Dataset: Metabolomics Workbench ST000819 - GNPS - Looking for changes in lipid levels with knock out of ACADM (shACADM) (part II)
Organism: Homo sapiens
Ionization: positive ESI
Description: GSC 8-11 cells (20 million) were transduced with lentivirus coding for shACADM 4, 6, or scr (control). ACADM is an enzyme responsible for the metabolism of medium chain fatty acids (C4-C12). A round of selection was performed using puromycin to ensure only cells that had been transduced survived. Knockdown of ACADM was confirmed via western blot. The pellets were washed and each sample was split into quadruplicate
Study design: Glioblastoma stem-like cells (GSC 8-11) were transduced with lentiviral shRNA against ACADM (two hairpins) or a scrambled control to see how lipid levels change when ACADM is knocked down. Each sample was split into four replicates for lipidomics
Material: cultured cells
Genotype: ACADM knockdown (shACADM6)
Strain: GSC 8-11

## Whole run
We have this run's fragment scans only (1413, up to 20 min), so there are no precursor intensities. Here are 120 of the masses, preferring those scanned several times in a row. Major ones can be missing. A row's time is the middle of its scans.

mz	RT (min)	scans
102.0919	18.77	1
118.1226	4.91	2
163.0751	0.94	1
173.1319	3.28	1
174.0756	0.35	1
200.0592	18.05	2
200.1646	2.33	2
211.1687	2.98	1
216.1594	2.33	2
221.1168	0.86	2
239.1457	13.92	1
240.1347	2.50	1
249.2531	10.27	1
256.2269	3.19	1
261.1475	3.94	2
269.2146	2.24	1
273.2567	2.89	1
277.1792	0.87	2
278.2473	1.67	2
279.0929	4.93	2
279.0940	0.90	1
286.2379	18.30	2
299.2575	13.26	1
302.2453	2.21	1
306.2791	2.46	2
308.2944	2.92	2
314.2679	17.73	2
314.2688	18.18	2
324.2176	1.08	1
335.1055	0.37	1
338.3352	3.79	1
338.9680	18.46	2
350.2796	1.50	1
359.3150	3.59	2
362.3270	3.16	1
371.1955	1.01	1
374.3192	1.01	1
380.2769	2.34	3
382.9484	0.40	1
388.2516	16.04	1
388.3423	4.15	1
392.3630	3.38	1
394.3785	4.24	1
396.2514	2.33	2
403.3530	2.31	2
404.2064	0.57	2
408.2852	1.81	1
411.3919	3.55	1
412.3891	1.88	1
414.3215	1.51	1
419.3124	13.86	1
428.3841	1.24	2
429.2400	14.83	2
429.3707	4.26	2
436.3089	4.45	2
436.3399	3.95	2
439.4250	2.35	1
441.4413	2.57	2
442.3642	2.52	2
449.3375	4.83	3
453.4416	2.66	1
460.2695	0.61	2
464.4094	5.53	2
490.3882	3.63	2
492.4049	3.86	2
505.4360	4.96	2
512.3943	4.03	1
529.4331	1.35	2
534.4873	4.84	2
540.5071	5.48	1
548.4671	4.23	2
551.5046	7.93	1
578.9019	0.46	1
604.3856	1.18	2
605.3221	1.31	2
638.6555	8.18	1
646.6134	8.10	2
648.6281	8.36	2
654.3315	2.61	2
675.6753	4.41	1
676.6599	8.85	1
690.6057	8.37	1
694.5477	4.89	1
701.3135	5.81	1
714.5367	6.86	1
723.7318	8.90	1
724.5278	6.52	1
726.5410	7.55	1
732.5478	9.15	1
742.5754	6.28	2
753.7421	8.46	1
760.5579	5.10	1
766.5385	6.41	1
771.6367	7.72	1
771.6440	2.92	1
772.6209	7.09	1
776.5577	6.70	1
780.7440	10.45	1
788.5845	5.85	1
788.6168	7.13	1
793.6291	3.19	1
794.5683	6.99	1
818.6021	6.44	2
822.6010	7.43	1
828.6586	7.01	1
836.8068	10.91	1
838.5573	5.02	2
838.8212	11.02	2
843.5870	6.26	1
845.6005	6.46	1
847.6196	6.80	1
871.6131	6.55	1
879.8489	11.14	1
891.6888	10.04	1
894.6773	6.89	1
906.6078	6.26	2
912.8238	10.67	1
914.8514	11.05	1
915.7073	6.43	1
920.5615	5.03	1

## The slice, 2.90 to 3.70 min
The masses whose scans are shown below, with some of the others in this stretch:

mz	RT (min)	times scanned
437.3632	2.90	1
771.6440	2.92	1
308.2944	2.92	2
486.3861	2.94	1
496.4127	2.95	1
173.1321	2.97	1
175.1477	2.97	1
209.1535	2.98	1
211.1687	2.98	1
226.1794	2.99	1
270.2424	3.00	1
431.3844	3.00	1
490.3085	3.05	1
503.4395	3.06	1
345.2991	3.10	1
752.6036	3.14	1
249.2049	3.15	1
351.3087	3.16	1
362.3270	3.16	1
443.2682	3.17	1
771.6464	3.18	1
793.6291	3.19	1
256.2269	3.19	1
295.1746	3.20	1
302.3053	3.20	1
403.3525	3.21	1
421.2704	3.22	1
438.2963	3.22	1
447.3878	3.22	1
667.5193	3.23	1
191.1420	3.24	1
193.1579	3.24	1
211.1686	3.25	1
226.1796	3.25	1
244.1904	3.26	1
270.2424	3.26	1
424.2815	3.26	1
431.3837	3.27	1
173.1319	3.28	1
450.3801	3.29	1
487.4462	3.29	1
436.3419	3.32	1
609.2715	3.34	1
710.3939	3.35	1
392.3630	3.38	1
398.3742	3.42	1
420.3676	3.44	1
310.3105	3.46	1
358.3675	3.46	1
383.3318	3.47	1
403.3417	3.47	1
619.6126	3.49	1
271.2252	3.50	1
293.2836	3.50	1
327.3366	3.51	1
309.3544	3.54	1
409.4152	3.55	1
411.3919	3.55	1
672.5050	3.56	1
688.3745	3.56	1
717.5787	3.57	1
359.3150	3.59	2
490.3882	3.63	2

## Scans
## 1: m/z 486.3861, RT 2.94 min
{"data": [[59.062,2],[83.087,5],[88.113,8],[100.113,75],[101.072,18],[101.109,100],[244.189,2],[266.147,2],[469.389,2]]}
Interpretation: Small ions: 101.072 C4H9N2O+, 100.113 C6H14N+. Formula: undetermined. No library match.

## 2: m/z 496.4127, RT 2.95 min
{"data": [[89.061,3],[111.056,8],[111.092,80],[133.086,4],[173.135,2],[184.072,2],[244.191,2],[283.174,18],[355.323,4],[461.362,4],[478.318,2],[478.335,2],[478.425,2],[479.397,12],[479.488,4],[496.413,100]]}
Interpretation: Small ions: 133.086 C6H13O3+, 111.092 C6H11N2+, 111.056 C5H7N2O+. Formula: undetermined. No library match.

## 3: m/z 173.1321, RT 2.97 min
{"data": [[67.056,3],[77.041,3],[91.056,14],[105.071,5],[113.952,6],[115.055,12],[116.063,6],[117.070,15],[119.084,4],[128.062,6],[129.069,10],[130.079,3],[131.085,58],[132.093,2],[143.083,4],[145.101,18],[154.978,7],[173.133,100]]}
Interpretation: Ion formula C13H17+; adduct and structure open. Estimated probability 0.91.
Peak assignments:
  173.133 C13H17+ (precursor)
  145.101 C11H13+ (loss of C2H4)
  131.085 C10H11+ (loss of C3H6)
  129.069 C10H9+ (loss of C3H8)
  117.070 C9H9+ (loss of C4H8)
  105.071 C8H9+ (loss of C5H8)

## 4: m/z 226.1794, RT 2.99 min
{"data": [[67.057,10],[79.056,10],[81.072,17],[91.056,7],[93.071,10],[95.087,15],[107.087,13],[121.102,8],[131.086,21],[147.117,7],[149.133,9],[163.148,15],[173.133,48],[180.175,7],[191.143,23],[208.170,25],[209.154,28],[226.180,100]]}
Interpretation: Ion formula C13H24NO2+; adduct and structure open. Estimated probability 1.00.
Peak assignments:
  226.180 C13H24NO2+ (precursor)
  209.154 C13H21O2+ (loss of NH3)
  208.170 C13H22NO+ (loss of H2O)
  191.143 C13H19O+ (loss of H2O + NH3)
  180.175 C12H22N+ (loss of CH2O2)
  173.133 C13H17+ (loss of 2 H2O + NH3)
  163.148 C12H19+ (loss of CH5NO2)
  149.133 C11H17+ (loss of C2H7NO2)
  147.117 C11H15+
  131.086 C10H11+
  121.102 C9H13+
  93.071 C7H9+

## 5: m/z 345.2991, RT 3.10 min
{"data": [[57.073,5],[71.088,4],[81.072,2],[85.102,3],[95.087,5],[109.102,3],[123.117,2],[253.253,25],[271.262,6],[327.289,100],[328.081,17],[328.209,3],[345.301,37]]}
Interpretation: Ion formula C20H41O4+; adduct and structure open. Another ion of the same compound would help confirm this. Estimated probability 0.92.
Peak assignments:
  345.301 C20H41O4+ (precursor)
  327.289 C20H39O3+ (loss of H2O)
  271.262 C17H35O2+ (loss of C3H6O2)
  253.253 C17H33O+ (loss of C3H8O3)

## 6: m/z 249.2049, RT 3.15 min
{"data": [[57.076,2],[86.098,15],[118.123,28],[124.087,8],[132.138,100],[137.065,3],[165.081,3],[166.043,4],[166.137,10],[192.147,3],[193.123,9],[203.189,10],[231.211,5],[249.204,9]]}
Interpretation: Formula: undetermined. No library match.

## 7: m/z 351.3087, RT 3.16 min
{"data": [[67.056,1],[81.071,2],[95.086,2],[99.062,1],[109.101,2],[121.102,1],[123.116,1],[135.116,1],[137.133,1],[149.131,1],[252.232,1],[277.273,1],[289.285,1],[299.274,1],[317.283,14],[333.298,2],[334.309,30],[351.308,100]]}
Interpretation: Small ions: 109.101 C8H13+, 95.086 C7H11+, 81.071 C6H9+. Formula: undetermined. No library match.

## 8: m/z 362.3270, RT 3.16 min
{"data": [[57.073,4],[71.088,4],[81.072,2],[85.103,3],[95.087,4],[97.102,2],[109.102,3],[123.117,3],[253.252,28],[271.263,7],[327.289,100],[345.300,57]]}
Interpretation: Probably MG 17:0, C20H40O4, as [M+NH4]+. Estimated probability 0.83.
Peak assignments:
  345.300 C20H41O4+ (loss of NH3)
  327.289 C20H39O3+ (loss of H2O + NH3)
  271.263 C17H35O2+ (loss of C3H9NO2)
  253.252 C17H33O+
  95.087 C7H11+

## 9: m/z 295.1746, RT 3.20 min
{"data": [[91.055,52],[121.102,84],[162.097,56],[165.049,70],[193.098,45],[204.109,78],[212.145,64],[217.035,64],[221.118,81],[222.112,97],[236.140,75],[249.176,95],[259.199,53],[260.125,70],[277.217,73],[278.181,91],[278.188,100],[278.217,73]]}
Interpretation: Mass differences fit HCl to 259.199. Small ions: 121.102 C9H13+, 91.055 C7H7+. Often a marker: 91.055 (benzyl or tropylium); isomers are possible. Formula: undetermined. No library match.

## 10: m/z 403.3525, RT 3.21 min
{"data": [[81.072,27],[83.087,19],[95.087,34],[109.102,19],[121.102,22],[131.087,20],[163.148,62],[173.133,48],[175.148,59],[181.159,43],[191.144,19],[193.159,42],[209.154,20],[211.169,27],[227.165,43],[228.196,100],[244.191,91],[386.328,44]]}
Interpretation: Level 4: C22H47N2O4+.
Peak assignments:
  386.328 C22H44NO4+ (loss of NH3)
  244.191 C13H26NO3+
  228.196 C13H26NO2+
  211.169 C13H23O2+
  209.154 C13H21O2+
  193.159 C13H21O+
  191.144 C13H19O+
  181.159 C12H21O+
  175.148 C13H19+
  173.133 C13H17+
  163.148 C12H19+
  131.087 C10H11+
  121.102 C9H13+
  109.102 C8H13+

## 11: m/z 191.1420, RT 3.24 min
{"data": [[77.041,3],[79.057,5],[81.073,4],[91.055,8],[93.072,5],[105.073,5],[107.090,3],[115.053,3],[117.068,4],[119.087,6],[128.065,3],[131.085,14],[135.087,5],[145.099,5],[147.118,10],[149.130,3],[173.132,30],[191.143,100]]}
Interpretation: Best ion formula, uncertain: C13H19O+. Another ion of the same compound would help confirm this. Estimated probability 0.85.
Peak assignments:
  191.143 C13H19O+ (precursor)
  173.132 C13H17+ (loss of H2O)
  147.118 C11H15+ (loss of C2H4O)
  131.085 C10H11+ (loss of C3H8O)
  91.055 C7H7+

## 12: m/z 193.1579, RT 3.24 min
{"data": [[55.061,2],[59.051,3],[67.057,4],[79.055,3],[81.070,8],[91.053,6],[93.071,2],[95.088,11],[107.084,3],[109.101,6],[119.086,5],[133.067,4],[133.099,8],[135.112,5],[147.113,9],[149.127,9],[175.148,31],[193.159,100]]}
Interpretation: Likely formula C13H20O ([M+H]+, ion C13H21O+). A better scan would help confirm this. Estimated probability 0.80.
Peak assignments:
  193.159 C13H21O+ (precursor)
  175.148 C13H19+ (loss of H2O)
  119.086 C9H11+ (loss of C4H10O)
  109.101 C8H13+ (loss of C5H8O)
  93.071 C7H9+
  91.053 C7H7+
  81.070 C6H9+
  79.055 C6H7+

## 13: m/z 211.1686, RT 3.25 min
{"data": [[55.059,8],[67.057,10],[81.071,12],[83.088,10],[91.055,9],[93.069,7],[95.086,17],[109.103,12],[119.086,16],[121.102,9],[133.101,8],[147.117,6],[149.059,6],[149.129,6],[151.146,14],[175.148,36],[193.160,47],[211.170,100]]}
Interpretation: Ion formula C13H23O2+; adduct and structure open. Estimated probability 0.99.
Peak assignments:
  211.170 C13H23O2+ (precursor)
  193.160 C13H21O+ (loss of H2O)
  175.148 C13H19+ (loss of 2 H2O)
  147.117 C11H15+
  133.101 C10H13+
  121.102 C9H13+ (loss of C4H10O2)
  95.086 C7H11+
  91.055 C7H7+

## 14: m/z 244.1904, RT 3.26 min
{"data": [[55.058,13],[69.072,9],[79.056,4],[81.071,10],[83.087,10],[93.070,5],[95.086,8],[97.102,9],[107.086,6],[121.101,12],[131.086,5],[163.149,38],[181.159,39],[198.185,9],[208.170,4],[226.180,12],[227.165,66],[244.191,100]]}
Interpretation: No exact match. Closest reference: Brassylic acid, O=C(O)CCCCCCCCCCCC(=O)O ([M+H]+ 245.1747), shifted by -0.9840 (+HN -O). So [M+H]+ of C13H25NO3. Treat the relationship as a lead only.
Peak assignments:
  244.191 C13H26NO3+ (precursor)
  227.165 C13H23O3+ (loss of NH3)
  226.180 C13H24NO2+ (loss of H2O)
  208.170 C13H22NO+ (loss of 2 H2O)
  198.185 C12H24NO+ (loss of CH2O2)
  181.159 C12H21O+ (loss of CH5NO2)
  163.149 C12H19+
  131.086 C10H11+
  121.101 C9H13+
  107.086 C8H11+
  95.086 C7H11+
  93.070 C7H9+

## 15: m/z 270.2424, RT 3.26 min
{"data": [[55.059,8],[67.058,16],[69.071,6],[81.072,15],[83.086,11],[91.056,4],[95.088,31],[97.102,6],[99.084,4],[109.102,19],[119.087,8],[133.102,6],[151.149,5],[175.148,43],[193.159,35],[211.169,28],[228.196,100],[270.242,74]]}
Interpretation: Ion formula C16H32NO2+; adduct and structure open. Estimated probability 0.90.
Peak assignments:
  270.242 C16H32NO2+ (precursor)
  228.196 C13H26NO2+ (loss of C3H6)
  211.169 C13H23O2+ (loss of C3H9N)
  193.159 C13H21O+
  175.148 C13H19+
  109.102 C8H13+
  97.102 C7H13+
  83.086 C6H11+

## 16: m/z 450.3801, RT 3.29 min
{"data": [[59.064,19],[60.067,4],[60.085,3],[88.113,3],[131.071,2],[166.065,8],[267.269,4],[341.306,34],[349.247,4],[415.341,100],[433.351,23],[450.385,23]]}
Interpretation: [M+NH4]+ of C24H48O6; a weak lead is 3-(2,3-Dihydroxypropoxy)-2-hydroxypropyl stearate, CCCCCCCCCCCCCCCCCC(=O)OCC(O)COCC(O)CO or something close to it. Estimated probability 0.63. Likely class: Glycerolipids.
Peak assignments:
  433.351 C24H49O6+ (loss of NH3)
  415.341 C24H47O5+ (loss of H2O + NH3)
  341.306 C21H41O3+

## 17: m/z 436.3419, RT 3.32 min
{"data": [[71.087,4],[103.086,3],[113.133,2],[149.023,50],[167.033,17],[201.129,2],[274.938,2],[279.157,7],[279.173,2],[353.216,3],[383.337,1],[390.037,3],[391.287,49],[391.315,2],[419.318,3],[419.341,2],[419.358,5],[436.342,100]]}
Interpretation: Likely formula C26H42O4 ([M+NH4]+, ion C26H46NO4+). Estimated probability 0.92.
Peak assignments:
  436.342 C26H46NO4+ (precursor)
  419.318 C26H43O4+ (loss of NH3)
  391.287 C24H39O4+ (loss of C2H7N)
  167.033 C8H7O4+
  149.023 C8H5O3+
  113.133 C8H17+

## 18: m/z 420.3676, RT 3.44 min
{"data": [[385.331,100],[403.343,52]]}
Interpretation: Likely formula C23H46O5 ([M+NH4]+, ion C23H50NO5+). Estimated probability 0.95.
Peak assignments:
  403.343 C23H47O5+ (loss of NH3)
  385.331 C23H45O4+ (loss of H2O + NH3)
Chance of each structure for C23H46O5 [M+NH4]+:
  [3-hydroxy-2,2-bis(hydroxymethyl)propyl] octadecanoate, CCCCCCCCCCCCCCCCCC(=O)OCC(CO)(CO)CO 7%
  CC(C)CCCCCCCCCCCCCCC(=O)OCC(CO)(CO)CO 5%
  other 88%

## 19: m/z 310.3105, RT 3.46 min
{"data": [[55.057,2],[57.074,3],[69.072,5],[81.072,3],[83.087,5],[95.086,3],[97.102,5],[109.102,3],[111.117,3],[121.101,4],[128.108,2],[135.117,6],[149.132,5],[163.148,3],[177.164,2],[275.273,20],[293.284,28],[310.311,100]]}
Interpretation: Ion formula C20H40NO+; adduct and structure open. Estimated probability 1.00.
Peak assignments:
  310.311 C20H40NO+ (precursor)
  293.284 C20H37O+ (loss of NH3)
  275.273 C20H35+ (loss of H2O + NH3)
  163.148 C12H19+
  149.132 C11H17+
  135.117 C10H15+
  128.108 C7H14NO+
  121.101 C9H13+
  111.117 C8H15+
  109.102 C8H13+
  97.102 C7H13+
  95.086 C7H11+

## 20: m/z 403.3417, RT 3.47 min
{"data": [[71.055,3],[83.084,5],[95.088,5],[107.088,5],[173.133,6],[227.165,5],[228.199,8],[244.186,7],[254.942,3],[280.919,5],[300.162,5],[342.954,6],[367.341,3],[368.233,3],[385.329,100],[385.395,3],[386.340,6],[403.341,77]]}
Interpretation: Comes out with scan 18, and together they fit one molecule, C23H46O5, as [M+NH4]+ there and [M+H]+ here. So this ion is probably C23H47O5+.
Peak assignments:
  403.341 C23H47O5+ (precursor)
  385.329 C23H45O4+ (loss of H2O)
  173.133 C13H17+

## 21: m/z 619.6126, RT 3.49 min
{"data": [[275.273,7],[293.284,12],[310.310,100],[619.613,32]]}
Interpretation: Ion formula C40H79N2O2+; adduct and structure open. Estimated probability 0.95.
Peak assignments:
  619.613 C40H79N2O2+ (precursor)
  310.310 C20H40NO+
  293.284 C20H37O+
  275.273 C20H35+

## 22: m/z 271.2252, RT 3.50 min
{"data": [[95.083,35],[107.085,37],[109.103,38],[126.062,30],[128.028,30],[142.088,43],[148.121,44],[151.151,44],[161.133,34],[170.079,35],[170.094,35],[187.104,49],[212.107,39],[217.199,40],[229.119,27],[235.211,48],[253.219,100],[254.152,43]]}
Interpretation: Formula: undetermined. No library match.

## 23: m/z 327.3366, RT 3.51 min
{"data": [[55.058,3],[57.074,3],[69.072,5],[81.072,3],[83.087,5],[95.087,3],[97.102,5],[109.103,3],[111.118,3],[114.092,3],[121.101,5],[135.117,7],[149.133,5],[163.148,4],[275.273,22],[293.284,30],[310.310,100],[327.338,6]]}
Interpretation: Likely formula C20H42N2O ([M+H]+, ion C20H43N2O+). Estimated probability 0.86.
Peak assignments:
  327.338 C20H43N2O+ (precursor)
  310.310 C20H40NO+ (loss of NH3)
  149.133 C11H17+
  135.117 C10H15+
  121.101 C9H13+

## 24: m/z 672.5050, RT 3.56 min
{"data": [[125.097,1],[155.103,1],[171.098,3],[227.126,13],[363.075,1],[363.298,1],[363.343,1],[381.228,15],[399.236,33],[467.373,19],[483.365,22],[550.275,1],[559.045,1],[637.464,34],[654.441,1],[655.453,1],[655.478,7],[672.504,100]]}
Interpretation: Best ion formula, uncertain: C37H70NO9+.
Peak assignments:
  672.504 C37H70NO9+ (precursor)
  655.478 C37H67O9+ (loss of NH3)
  637.464 C37H65O8+ (loss of H2O + NH3)
  483.365 C28H51O6+
  467.373 C28H51O5+
  399.236 C21H35O7+

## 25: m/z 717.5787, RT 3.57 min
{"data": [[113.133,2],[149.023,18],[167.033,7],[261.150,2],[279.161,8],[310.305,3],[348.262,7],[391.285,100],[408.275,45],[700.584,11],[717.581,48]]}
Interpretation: Tentative formulas, best first: C43H77N2O6+, score 0.19. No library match.

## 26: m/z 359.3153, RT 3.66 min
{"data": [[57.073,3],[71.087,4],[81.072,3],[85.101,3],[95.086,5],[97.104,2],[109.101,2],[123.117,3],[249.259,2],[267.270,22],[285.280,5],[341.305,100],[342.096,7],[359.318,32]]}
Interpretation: Ion formula C21H43O4+; adduct and structure open. Estimated probability 1.00.
Peak assignments:
  359.318 C21H43O4+ (precursor)
  341.305 C21H41O3+ (loss of H2O)
  285.280 C18H37O2+ (loss of C3H6O2)
  267.270 C18H35O+ (loss of C3H8O3)
  95.086 C7H11+

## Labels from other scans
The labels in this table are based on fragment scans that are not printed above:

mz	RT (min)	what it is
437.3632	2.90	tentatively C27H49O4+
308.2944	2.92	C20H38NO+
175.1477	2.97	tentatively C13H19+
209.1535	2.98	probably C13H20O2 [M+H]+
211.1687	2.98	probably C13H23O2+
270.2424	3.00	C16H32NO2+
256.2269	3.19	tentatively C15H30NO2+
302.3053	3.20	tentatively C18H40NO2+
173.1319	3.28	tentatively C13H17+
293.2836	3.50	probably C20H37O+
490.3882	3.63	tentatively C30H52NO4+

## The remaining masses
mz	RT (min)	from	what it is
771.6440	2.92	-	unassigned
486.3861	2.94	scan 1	unassigned
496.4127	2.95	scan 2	unassigned
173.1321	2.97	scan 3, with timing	probably [M+H-2H2O]+ of the molecule that gives 209.1535 (C13H20O2)
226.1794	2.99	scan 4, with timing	probably [M+NH4]+ of the molecule that gives 209.1535 (C13H20O2)
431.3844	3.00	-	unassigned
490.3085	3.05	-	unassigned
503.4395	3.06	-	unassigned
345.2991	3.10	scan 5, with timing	probably [M+H]+ of the molecule that gives 362.3270 (likely MG 17:0)
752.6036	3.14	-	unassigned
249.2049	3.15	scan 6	unassigned
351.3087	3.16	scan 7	unassigned
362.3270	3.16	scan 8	likely MG 17:0, C20H40O4 [M+NH4]+
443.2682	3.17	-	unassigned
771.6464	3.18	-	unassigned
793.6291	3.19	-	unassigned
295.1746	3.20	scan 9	unassigned
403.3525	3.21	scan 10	C22H47N2O4+
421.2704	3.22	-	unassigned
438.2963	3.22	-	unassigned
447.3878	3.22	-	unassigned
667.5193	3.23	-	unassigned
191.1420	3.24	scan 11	tentatively C13H19O+
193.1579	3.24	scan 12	probably C13H20O [M+H]+
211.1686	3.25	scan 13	C13H23O2+
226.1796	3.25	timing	probably [M+H-H2O]+ of the molecule that gives 244.1904 (C13H25NO3)
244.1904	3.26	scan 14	probably C13H25NO3 [M+H]+
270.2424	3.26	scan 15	C16H32NO2+
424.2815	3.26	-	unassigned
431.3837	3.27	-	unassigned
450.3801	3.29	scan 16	tentatively 3-(2,3-Dihydroxypropoxy)-2-hydroxypropyl stearate or an isomer, C24H48O6 [M+NH4]+, usually a lab contaminant
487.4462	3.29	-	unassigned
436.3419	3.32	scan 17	probably C26H42O4 [M+NH4]+
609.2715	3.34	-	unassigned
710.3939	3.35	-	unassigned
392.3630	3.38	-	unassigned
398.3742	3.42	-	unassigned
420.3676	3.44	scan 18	probably C23H46O5 [M+NH4]+
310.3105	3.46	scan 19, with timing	probably [M+H-NH3]+ of the molecule that gives 327.3366 (C20H42N2O)
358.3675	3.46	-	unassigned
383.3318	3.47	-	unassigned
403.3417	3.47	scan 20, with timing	probably [M+H]+ of the molecule that gives 420.3676 (C23H46O5)
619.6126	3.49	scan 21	C40H79N2O2+
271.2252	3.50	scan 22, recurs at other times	unassigned (perhaps background, or a peak's tail)
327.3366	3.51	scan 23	probably C20H42N2O [M+H]+
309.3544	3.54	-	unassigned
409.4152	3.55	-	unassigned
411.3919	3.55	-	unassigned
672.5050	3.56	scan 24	tentatively C37H70NO9+
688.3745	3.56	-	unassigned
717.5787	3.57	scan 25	unassigned
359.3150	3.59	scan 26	C21H43O4+

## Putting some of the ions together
- At 2.98 min, 3 masses probably come from one molecule, C13H20O2: 209.1535 [M+H]+, 226.1794 [M+NH4]+ and 173.1321 [M+H-2H2O]+.
- At 3.16 min, 2 masses probably come from one molecule, likely MG 17:0 (C20H40O4): 362.3270 [M+NH4]+ and 345.2991 [M+H]+.
- At 3.26 min, 2 masses probably come from one molecule, C13H25NO3: 244.1904 [M+H]+ and 226.1796 [M+H-H2O]+.
- At 3.44 min, 2 masses probably come from one molecule, C23H46O5: 420.3676 [M+NH4]+ and 403.3417 [M+H]+.
- At 3.51 min, 2 masses probably come from one molecule, C20H42N2O: 327.3366 [M+H]+ and 310.3105 [M+H-NH3]+.